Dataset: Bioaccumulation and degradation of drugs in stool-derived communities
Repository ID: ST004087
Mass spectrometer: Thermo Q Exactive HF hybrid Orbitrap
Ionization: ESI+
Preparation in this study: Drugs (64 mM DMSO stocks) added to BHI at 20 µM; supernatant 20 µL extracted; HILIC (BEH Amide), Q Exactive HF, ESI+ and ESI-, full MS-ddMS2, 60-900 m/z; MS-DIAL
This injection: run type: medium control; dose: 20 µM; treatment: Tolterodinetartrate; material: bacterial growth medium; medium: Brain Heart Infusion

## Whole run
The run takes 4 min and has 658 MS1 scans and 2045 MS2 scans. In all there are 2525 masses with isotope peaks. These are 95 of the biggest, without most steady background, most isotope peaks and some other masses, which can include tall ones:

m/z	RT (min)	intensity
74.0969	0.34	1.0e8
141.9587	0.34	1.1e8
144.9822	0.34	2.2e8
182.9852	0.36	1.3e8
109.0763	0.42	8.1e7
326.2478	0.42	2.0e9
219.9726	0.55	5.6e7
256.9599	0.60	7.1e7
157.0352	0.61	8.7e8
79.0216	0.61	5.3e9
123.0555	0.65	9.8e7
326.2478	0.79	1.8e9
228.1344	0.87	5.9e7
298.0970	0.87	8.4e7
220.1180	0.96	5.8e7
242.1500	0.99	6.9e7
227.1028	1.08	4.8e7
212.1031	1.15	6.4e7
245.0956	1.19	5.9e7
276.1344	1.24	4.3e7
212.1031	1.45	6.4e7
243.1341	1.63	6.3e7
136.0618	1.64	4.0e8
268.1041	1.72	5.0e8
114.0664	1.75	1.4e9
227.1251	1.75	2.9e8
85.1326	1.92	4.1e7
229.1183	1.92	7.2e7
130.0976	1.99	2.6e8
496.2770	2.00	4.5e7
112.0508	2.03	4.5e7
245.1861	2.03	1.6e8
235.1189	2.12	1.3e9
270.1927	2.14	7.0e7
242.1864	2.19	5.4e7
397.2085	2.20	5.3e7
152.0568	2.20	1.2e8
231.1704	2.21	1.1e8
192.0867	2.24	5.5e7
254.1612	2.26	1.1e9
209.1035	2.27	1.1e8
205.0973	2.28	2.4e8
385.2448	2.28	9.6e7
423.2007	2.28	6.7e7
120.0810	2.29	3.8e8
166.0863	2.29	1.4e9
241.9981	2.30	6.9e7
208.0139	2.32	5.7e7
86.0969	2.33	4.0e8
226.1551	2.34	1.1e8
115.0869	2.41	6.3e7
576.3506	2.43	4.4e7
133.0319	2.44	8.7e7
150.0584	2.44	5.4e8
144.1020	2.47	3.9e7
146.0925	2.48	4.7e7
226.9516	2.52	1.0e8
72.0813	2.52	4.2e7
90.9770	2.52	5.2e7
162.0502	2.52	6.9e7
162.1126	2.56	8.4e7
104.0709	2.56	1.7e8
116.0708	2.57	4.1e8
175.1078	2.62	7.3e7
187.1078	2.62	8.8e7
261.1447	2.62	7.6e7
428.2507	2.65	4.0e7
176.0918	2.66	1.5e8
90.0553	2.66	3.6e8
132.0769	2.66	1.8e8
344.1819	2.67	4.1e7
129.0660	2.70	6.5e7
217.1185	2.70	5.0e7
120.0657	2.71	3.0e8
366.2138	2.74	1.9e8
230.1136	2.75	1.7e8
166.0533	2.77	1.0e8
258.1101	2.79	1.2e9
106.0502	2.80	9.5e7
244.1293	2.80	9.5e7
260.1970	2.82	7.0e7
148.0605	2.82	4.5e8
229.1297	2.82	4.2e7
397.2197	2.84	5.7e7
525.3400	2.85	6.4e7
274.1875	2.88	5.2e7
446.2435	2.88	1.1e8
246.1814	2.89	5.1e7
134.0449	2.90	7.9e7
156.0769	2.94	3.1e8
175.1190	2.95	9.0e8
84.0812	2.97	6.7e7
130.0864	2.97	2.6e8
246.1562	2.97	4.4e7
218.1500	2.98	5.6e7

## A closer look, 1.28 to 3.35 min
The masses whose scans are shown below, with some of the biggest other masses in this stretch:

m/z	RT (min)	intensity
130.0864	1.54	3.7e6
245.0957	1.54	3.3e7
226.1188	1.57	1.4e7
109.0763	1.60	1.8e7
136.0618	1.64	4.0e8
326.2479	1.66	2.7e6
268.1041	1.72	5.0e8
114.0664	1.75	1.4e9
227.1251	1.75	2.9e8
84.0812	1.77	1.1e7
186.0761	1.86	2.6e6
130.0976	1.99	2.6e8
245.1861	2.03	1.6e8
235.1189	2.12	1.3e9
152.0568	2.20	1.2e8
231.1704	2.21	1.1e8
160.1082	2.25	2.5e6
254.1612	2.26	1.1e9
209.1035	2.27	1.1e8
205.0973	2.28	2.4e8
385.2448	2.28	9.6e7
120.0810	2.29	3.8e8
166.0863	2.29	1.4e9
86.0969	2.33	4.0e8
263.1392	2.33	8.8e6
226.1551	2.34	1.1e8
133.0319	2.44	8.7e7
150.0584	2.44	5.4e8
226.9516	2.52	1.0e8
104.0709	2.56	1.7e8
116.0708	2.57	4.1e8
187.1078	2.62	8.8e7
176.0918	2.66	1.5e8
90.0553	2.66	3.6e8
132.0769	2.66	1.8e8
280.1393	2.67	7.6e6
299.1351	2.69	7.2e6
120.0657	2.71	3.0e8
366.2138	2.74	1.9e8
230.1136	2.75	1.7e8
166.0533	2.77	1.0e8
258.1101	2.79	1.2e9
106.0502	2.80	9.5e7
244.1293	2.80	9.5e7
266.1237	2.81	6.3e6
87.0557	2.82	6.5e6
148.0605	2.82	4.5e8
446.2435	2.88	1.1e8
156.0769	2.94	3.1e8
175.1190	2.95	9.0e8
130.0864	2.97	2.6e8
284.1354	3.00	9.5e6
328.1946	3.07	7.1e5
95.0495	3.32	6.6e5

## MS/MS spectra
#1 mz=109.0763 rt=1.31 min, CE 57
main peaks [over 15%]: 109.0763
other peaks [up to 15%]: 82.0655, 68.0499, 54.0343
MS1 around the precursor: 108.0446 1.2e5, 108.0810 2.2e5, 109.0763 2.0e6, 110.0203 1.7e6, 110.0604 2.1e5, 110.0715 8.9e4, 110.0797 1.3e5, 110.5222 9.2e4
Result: The ion is C6H9N2+.
Peak formulas, by exact mass:
- 54.0343 C3H4N+ (C3H5N lost)
- 68.0499 C4H6N+ (C2H3N lost)
- 82.0655 C5H8N+ (HCN lost)
- 109.0763 C6H9N2+ precursor

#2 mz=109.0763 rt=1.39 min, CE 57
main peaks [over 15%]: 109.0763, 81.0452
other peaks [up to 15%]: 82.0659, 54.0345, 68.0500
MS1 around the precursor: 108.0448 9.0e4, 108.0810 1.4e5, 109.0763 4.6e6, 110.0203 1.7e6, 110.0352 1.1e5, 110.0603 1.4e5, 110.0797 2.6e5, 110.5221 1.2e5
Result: The ion is C6H9N2+.
Peak formulas, by exact mass:
- 81.0452 C4H5N2+ (C2H4 lost)
- 109.0763 C6H9N2+ precursor

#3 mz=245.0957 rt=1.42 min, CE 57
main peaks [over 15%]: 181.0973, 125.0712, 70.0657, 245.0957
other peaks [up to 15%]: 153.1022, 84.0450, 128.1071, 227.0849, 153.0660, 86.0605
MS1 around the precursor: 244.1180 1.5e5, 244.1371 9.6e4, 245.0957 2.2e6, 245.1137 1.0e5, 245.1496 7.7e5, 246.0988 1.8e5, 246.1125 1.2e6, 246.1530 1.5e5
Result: C10H17N2O3S+; most likely C10H16N2O3S as [M+H]+. No structure assigned.
Peak formulas, by exact mass:
- 70.0657 C4H8N+
- 84.0450 C4H6NO+
- 86.0605 C4H8NO+
- 125.0712 C6H9N2O+
- 128.1071 C7H14NO+
- 153.0660 C7H9N2O2+ (C3H8OS lost)
- 153.1022 C8H13N2O+ (C2H4O2S lost)
- 181.0973 C9H13N2O2+ (CH4OS lost)
- 227.0849 C10H15N2O2S+ (H2O lost)
- 245.0957 C10H17N2O3S+ precursor
Candidates for C10H16N2O3S [M+H]+, with the chance of each:
- Cyclo(L-Pro-OMet), C[S+]([O-])CCC1NC(=O)C2CCCN2C1=O, p=0.49
- something else, p=0.51

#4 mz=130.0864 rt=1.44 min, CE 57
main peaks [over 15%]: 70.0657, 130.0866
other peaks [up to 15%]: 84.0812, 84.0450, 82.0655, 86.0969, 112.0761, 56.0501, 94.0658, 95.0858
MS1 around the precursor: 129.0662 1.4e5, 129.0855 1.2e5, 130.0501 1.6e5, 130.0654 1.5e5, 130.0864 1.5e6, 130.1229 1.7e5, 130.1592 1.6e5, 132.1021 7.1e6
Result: The ion is C6H12NO2+.
Peak formulas, by exact mass:
- 70.0657 C4H8N+ (C2H4O2 lost)
- 82.0655 C5H8N+ (CH4O2 lost)
- 84.0450 C4H6NO+ (C2H6O lost)
- 84.0812 C5H10N+ (CH2O2 lost)
- 86.0969 C5H12N+ (CO2 lost)
- 130.0866 C6H12NO2+ precursor
Candidates for C6H11NO2 [M+H]+, with the chance of each:
- O=C(O)CC1CCCN1, p=0.11
- something else, p=0.89

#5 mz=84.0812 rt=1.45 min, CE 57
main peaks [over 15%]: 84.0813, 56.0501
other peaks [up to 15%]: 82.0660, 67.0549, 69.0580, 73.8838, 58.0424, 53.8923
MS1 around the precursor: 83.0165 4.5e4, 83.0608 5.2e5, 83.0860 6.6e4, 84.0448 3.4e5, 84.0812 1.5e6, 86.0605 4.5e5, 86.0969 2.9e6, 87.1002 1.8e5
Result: The ion is C5H10N+.
Peak formulas, by exact mass:
- 56.0501 C3H6N+ (C2H4 lost)
- 67.0549 C5H7+ (NH3 lost)
- 84.0813 C5H10N+ precursor
Candidates, with the chance of each:
- Prolinol, OCC1CCCN1 as [M+H-H2O]+, p=0.13
- piperidin-3-ol, OC1CCCNC1 as [M+H-H2O]+, p=0.10
- Tetrahydropyridine, C1=CNCCC1 as [M+H]+, p=0.05
- something else, p=0.72

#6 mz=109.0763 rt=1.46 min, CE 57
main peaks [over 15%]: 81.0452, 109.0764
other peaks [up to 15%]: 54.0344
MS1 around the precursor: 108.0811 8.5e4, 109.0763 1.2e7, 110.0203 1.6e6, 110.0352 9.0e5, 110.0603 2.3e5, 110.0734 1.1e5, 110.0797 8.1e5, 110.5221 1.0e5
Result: The ion is C6H9N2+.
Peak formulas, by exact mass:
- 81.0452 C4H5N2+ (C2H4 lost)
- 109.0764 C6H9N2+ precursor
Candidates for C6H9N2 [M]+, with the chance of each:
- 1-ethylpyrazin-1-ium, CC[n+]1ccncc1, p=0.11
- something else, p=0.89

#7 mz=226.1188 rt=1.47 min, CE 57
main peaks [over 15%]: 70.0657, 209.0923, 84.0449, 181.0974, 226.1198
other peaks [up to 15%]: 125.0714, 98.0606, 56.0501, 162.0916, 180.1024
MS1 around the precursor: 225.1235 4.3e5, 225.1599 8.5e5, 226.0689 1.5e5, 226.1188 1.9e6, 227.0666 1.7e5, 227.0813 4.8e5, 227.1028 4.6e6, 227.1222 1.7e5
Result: C10H16N3O3+; most likely C10H15N3O3 as [M+H]+. No structure assigned.
Peak formulas, by exact mass:
- 70.0657 C4H8N+
- 84.0449 C4H6NO+
- 181.0974 C9H13N2O2+ (CH3NO lost)
- 209.0923 C10H13N2O3+ (NH3 lost)
- 226.1198 C10H16N3O3+ precursor
Candidates for C10H15N3O3 [M+H]+, with the chance of each:
- NC(=O)CCC1NC(=O)C2CCCN2C1=O (in silico), p=0.20
- NC(=O)C1CCC(=O)N2CCCC2C(=O)N1, p=0.04
- NC(=O)C1CCCN1C(=O)C1CCC(=O)N1, p=0.03
- something else, p=0.73

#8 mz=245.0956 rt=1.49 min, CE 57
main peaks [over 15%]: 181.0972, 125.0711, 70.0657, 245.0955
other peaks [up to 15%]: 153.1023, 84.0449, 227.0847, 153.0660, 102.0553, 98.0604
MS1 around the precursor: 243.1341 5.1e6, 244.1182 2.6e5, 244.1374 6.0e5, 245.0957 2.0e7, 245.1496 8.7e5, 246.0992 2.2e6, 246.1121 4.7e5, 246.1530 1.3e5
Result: C10H17N2O3S+; most likely C10H16N2O3S as [M+H]+. No structure assigned.
Peak formulas, by exact mass:
- 70.0657 C4H8N+
- 84.0449 C4H6NO+
- 125.0711 C6H9N2O+
- 153.0660 C7H9N2O2+ (C3H8OS lost)
- 153.1023 C8H13N2O+ (C2H4O2S lost)
- 181.0972 C9H13N2O2+ (CH4OS lost)
- 227.0847 C10H15N2O2S+ (H2O lost)
- 245.0955 C10H17N2O3S+ precursor
Candidates for C10H16N2O3S [M+H]+, with the chance of each:
- Cyclo(L-Pro-OMet), C[S+]([O-])CCC1NC(=O)C2CCCN2C1=O, p=0.49
- something else, p=0.51

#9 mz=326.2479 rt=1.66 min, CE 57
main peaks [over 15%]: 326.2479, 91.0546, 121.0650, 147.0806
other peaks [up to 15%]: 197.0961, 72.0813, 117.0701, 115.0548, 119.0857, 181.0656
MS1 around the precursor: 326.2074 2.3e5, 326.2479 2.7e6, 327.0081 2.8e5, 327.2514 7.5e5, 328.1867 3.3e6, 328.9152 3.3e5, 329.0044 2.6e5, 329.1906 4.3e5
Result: [M+H]+ of C22H31NO, probably tolterodine, Cc1ccc(O)c(C(CCN(C(C)C)C(C)C)c2ccccc2)c1.
Peak formulas, by exact mass:
- 72.0813 C4H10N+
- 91.0546 C7H7+ benzyl/tropylium
- 115.0548 C9H7+
- 117.0701 C9H9+
- 119.0857 C9H11+
- 121.0650 C8H9O+
- 147.0806 C10H11O+
- 197.0961 C14H13O+
- 326.2479 C22H32NO+ precursor
Candidates for C22H31NO [M+H]+, with the chance of each:
- tolterodine, Cc1ccc(O)c(C(CCN(C(C)C)C(C)C)c2ccccc2)c1, p=0.89
- something else, p=0.11

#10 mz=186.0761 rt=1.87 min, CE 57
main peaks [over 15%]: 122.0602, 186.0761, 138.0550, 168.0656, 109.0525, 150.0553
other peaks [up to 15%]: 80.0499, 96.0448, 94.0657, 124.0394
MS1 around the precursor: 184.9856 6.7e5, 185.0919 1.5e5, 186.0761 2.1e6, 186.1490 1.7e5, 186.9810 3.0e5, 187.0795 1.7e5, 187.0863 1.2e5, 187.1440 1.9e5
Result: Level 3: related to the [M+H]+ ion of a known compound, OCC(O)CNc1ccc(O)cc1, with +O -CH2 (+1.9793 Da). That gives C8H11NO4 ([M+H]+). The link is tentative.
Peak formulas, by exact mass:
- 109.0525 C6H7NO+•
- 122.0602 C7H8NO+ (CH2O2 + H2O lost)
- 124.0394 C6H6NO2+ (C2H6O2 lost)
- 138.0550 C7H8NO2+ (CH4O2 lost)
- 150.0553 C8H8NO2+ (2 H2O lost)
- 168.0656 C8H10NO3+ (H2O lost)
- 186.0761 C8H12NO4+ precursor

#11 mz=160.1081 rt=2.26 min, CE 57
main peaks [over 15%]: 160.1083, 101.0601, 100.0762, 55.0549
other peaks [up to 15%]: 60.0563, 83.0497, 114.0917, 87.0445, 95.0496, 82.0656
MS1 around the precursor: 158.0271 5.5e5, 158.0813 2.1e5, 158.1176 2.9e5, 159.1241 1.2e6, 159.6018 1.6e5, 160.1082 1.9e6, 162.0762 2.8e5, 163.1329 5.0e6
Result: C6H14N3O2+; most likely C6H13N3O2 as [M+H]+. No structure assigned.
Peak formulas, by exact mass:
- 55.0549 C4H7+
- 82.0656 C5H8N+ (CH6N2O2 lost)
- 83.0497 C5H7O+ (CH7N3O lost)
- 87.0445 C4H7O2+ (C2H7N3 lost)
- 100.0762 C5H10NO+ (CH4N2O lost)
- 101.0601 C5H9O2+ (CH5N3 lost)
- 160.1083 C6H14N3O2+ precursor
Candidates for C6H13N3O2 [M+H]+, with the chance of each:
- delta-guanidinovaleric acid, N=C(N)NCCCCC(=O)O, p=0.31
- something else, p=0.69

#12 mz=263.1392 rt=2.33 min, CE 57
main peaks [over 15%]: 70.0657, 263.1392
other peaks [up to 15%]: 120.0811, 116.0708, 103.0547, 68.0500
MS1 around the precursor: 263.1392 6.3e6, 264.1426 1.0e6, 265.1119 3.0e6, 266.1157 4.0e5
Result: The ion is C14H19N2O3+. Likely class: Carboxylic acids and derivatives.
Peak formulas, by exact mass:
- 70.0657 C4H8N+
- 116.0708 C5H10NO2+
- 120.0811 C8H10N+
- 263.1392 C14H19N2O3+ precursor

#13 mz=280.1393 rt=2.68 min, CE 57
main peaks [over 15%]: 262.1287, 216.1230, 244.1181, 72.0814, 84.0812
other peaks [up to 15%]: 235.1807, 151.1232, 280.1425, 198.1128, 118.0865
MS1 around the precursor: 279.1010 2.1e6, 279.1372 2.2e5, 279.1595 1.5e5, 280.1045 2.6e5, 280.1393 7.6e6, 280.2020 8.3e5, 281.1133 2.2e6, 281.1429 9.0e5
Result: C11H22NO7+; most likely C11H21NO7 as [M+H]+. No structure assigned.
Peak formulas, by exact mass:
- 72.0814 C4H10N+
- 84.0812 C5H10N+
- 118.0865 C5H12NO2+
- 198.1128 C10H16NO3+
- 216.1230 C10H18NO4+ (CH2O2 + H2O lost)
- 244.1181 C11H18NO5+ (2 H2O lost)
- 262.1287 C11H20NO6+ (H2O lost)
- 280.1425 C11H22NO7+ precursor
Candidates for C11H21NO7 [M+H]+, with the chance of each:
- N-(1-Deoxy-1-fructosyl)valine, CC(C)C(NCC1(O)OC(CO)C(O)C1O)C(=O)O, p=0.15
- CC(C)C(NCC(=O)C(O)C(O)C(O)CO)C(=O)O, p=0.08
- N-(1-deoxy-fructopyranos-1-yl)-valine betaine, CC(C)C(NCC1(O)OCC(O)C(O)C1O)C(=O)O, p=0.07
- something else, p=0.70

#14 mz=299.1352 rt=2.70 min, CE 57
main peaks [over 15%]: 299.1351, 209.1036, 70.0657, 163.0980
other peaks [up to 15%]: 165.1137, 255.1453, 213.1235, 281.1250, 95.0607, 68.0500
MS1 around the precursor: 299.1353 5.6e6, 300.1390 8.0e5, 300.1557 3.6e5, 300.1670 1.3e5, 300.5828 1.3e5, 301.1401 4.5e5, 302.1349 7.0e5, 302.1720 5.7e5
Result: C12H19N4O5+; most likely C12H18N4O5 as [M+H]+. No structure assigned.
Peak formulas, by exact mass:
- 68.0500 C4H6N+
- 70.0657 C4H8N+
- 95.0607 C5H7N2+
- 165.1137 C8H13N4+
- 209.1036 C9H13N4O2+ (C3H6O3 lost)
- 213.1235 C10H17N2O3+ (C2H2N2O2 lost)
- 255.1453 C11H19N4O3+ (CO2 lost)
- 281.1250 C12H17N4O4+ (H2O lost)
- 299.1351 C12H19N4O5+ precursor

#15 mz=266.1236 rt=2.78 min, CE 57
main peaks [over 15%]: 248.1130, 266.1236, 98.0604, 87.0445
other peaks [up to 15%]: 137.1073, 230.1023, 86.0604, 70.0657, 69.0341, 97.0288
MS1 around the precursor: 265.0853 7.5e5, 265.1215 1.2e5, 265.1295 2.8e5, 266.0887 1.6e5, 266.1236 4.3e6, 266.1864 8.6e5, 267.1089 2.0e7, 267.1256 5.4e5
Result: The ion is C10H20NO7+.
Peak formulas, by exact mass:
- 69.0341 C4H5O+
- 70.0657 C4H8N+
- 86.0604 C4H8NO+
- 87.0445 C4H7O2+
- 97.0288 C5H5O2+
- 98.0604 C5H8NO+
- 230.1023 C10H16NO5+ (2 H2O lost)
- 248.1130 C10H18NO6+ (H2O lost)
- 266.1236 C10H20NO7+ precursor

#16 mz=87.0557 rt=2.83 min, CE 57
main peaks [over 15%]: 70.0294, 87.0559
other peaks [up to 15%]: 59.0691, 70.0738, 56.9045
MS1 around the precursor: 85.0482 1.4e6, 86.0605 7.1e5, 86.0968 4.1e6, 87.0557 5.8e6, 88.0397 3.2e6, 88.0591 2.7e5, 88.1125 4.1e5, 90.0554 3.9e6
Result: The ion is C3H7N2O+.
Peak formulas, by exact mass:
- 70.0294 C3H4NO+ (NH3 lost)
- 87.0559 C3H7N2O+ precursor
Candidates for C3H6N2O [M+H]+, with the chance of each:
- 2-Imidazolidinone, O=C1NCCN1, p=0.23
- 2-aminoprop-2-enamide, C=C(N)C(N)=O, p=0.05
- something else, p=0.72

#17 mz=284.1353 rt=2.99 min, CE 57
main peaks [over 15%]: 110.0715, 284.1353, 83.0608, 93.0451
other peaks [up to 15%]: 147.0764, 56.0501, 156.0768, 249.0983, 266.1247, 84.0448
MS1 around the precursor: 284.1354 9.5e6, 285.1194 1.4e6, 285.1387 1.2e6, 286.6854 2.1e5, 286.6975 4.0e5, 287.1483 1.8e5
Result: C11H18N5O4+; most likely C11H17N5O4 as [M+H]+. No structure assigned.
Peak formulas, by exact mass:
- 56.0501 C3H6N+
- 83.0608 C4H7N2+
- 84.0448 C4H6NO+
- 93.0451 C5H5N2+
- 110.0715 C5H8N3+
- 147.0764 C5H11N2O3+
- 156.0768 C6H10N3O2+
- 249.0983 C11H13N4O3+ (H2O + NH3 lost)
- 266.1247 C11H16N5O3+ (H2O lost)
- 284.1353 C11H18N5O4+ precursor
Candidates for C11H17N5O4 [M+H]+, with the chance of each:
- Histidylglutamine, NC(=O)CCC(NC(=O)C(N)Cc1c[nH]cn1)C(=O)O, p=0.45
- something else, p=0.55

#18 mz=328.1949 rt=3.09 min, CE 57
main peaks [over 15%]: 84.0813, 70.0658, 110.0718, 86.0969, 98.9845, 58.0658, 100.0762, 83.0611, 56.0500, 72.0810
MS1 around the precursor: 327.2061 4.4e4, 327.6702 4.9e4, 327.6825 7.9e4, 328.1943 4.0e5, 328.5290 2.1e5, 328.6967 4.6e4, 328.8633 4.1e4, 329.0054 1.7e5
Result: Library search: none. Formula: undetermined. Low-mass fragments fit 110.0718 C5H8N3+, 100.0762 C5H10NO+, 86.0969 C5H12N+, 84.0813 C5H10N+, 83.0611 C4H7N2+, 72.0810 C4H10N+, 70.0658 C4H8N+, 58.0658 C3H8N+, 56.0500 C3H6N+. Commonly read as 110.0718 (histidine immonium), 86.0969 (leucine or isoleucine immonium), 84.0813 (lysine or pipecolate immonium), though other structures fit.

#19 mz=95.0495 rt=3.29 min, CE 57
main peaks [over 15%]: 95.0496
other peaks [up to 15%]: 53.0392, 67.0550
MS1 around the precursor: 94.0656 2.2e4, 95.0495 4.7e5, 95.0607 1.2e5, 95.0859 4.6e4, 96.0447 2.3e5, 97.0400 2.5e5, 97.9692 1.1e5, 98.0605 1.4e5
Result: The ion is C6H7O+. May be an in-source fragment.
Peak formulas, by exact mass:
- 53.0392 C4H5+ (C2H2O lost)
- 67.0550 C5H7+ (CO lost)
- 95.0496 C6H7O+ precursor

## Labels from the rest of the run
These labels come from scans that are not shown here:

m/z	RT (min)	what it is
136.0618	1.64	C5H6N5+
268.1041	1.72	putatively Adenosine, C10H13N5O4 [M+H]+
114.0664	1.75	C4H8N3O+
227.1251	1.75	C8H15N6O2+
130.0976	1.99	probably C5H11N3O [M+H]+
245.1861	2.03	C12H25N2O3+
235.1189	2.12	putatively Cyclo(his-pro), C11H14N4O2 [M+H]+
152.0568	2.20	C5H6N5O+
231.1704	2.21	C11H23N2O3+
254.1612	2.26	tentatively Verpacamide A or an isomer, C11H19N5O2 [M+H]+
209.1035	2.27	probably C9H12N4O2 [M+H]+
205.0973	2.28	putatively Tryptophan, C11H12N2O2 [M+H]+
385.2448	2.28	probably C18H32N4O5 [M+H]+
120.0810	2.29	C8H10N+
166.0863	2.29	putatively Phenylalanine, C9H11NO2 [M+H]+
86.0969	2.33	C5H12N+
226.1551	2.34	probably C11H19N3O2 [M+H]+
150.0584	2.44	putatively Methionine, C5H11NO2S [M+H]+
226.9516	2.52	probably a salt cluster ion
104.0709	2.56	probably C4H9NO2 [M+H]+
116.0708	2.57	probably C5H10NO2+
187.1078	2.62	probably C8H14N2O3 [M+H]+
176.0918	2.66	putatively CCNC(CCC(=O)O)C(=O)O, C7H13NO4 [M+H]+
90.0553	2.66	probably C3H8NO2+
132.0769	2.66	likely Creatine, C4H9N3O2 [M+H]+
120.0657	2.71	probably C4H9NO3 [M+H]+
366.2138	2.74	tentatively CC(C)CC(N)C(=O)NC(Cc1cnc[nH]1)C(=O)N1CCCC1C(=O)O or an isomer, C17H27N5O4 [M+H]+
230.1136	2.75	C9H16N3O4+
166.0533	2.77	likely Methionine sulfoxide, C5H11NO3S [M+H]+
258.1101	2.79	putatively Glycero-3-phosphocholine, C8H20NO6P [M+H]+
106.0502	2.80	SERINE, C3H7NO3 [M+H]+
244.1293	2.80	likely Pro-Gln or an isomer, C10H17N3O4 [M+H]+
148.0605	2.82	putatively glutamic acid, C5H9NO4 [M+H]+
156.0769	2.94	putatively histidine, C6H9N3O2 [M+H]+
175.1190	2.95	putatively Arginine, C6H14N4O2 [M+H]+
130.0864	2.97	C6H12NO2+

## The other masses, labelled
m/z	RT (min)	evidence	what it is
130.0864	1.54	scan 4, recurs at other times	C6H12NO2+ (perhaps background, or a peak's tail)
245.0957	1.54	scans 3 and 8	probably C10H16N2O3S [M+H]+
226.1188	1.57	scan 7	probably C10H15N3O3 [M+H]+
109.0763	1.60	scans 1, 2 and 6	C6H9N2+
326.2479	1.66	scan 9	likely tolterodine, C22H31NO [M+H]+
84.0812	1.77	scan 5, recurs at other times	C5H10N+ (perhaps background, or a peak's tail)
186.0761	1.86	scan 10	probably C8H11NO4 [M+H]+
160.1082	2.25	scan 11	probably C6H13N3O2 [M+H]+
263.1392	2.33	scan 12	C14H19N2O3+
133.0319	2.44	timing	probably [M+H-NH3]+ of the molecule that gives 150.0584 (putatively Methionine)
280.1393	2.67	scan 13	probably C11H21NO7 [M+H]+
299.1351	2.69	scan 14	probably C12H18N4O5 [M+H]+
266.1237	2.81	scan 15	C10H20NO7+
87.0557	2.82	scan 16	C3H7N2O+
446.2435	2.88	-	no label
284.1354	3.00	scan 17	probably C11H17N5O4 [M+H]+
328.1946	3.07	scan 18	no label
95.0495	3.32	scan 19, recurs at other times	C6H7O+ (perhaps background, or a peak's tail)

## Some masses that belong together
- At 2.44 min, 2 masses probably come from one molecule, putatively Methionine (C5H11NO2S): 150.0584 [M+H]+ and 133.0319 [M+H-NH3]+.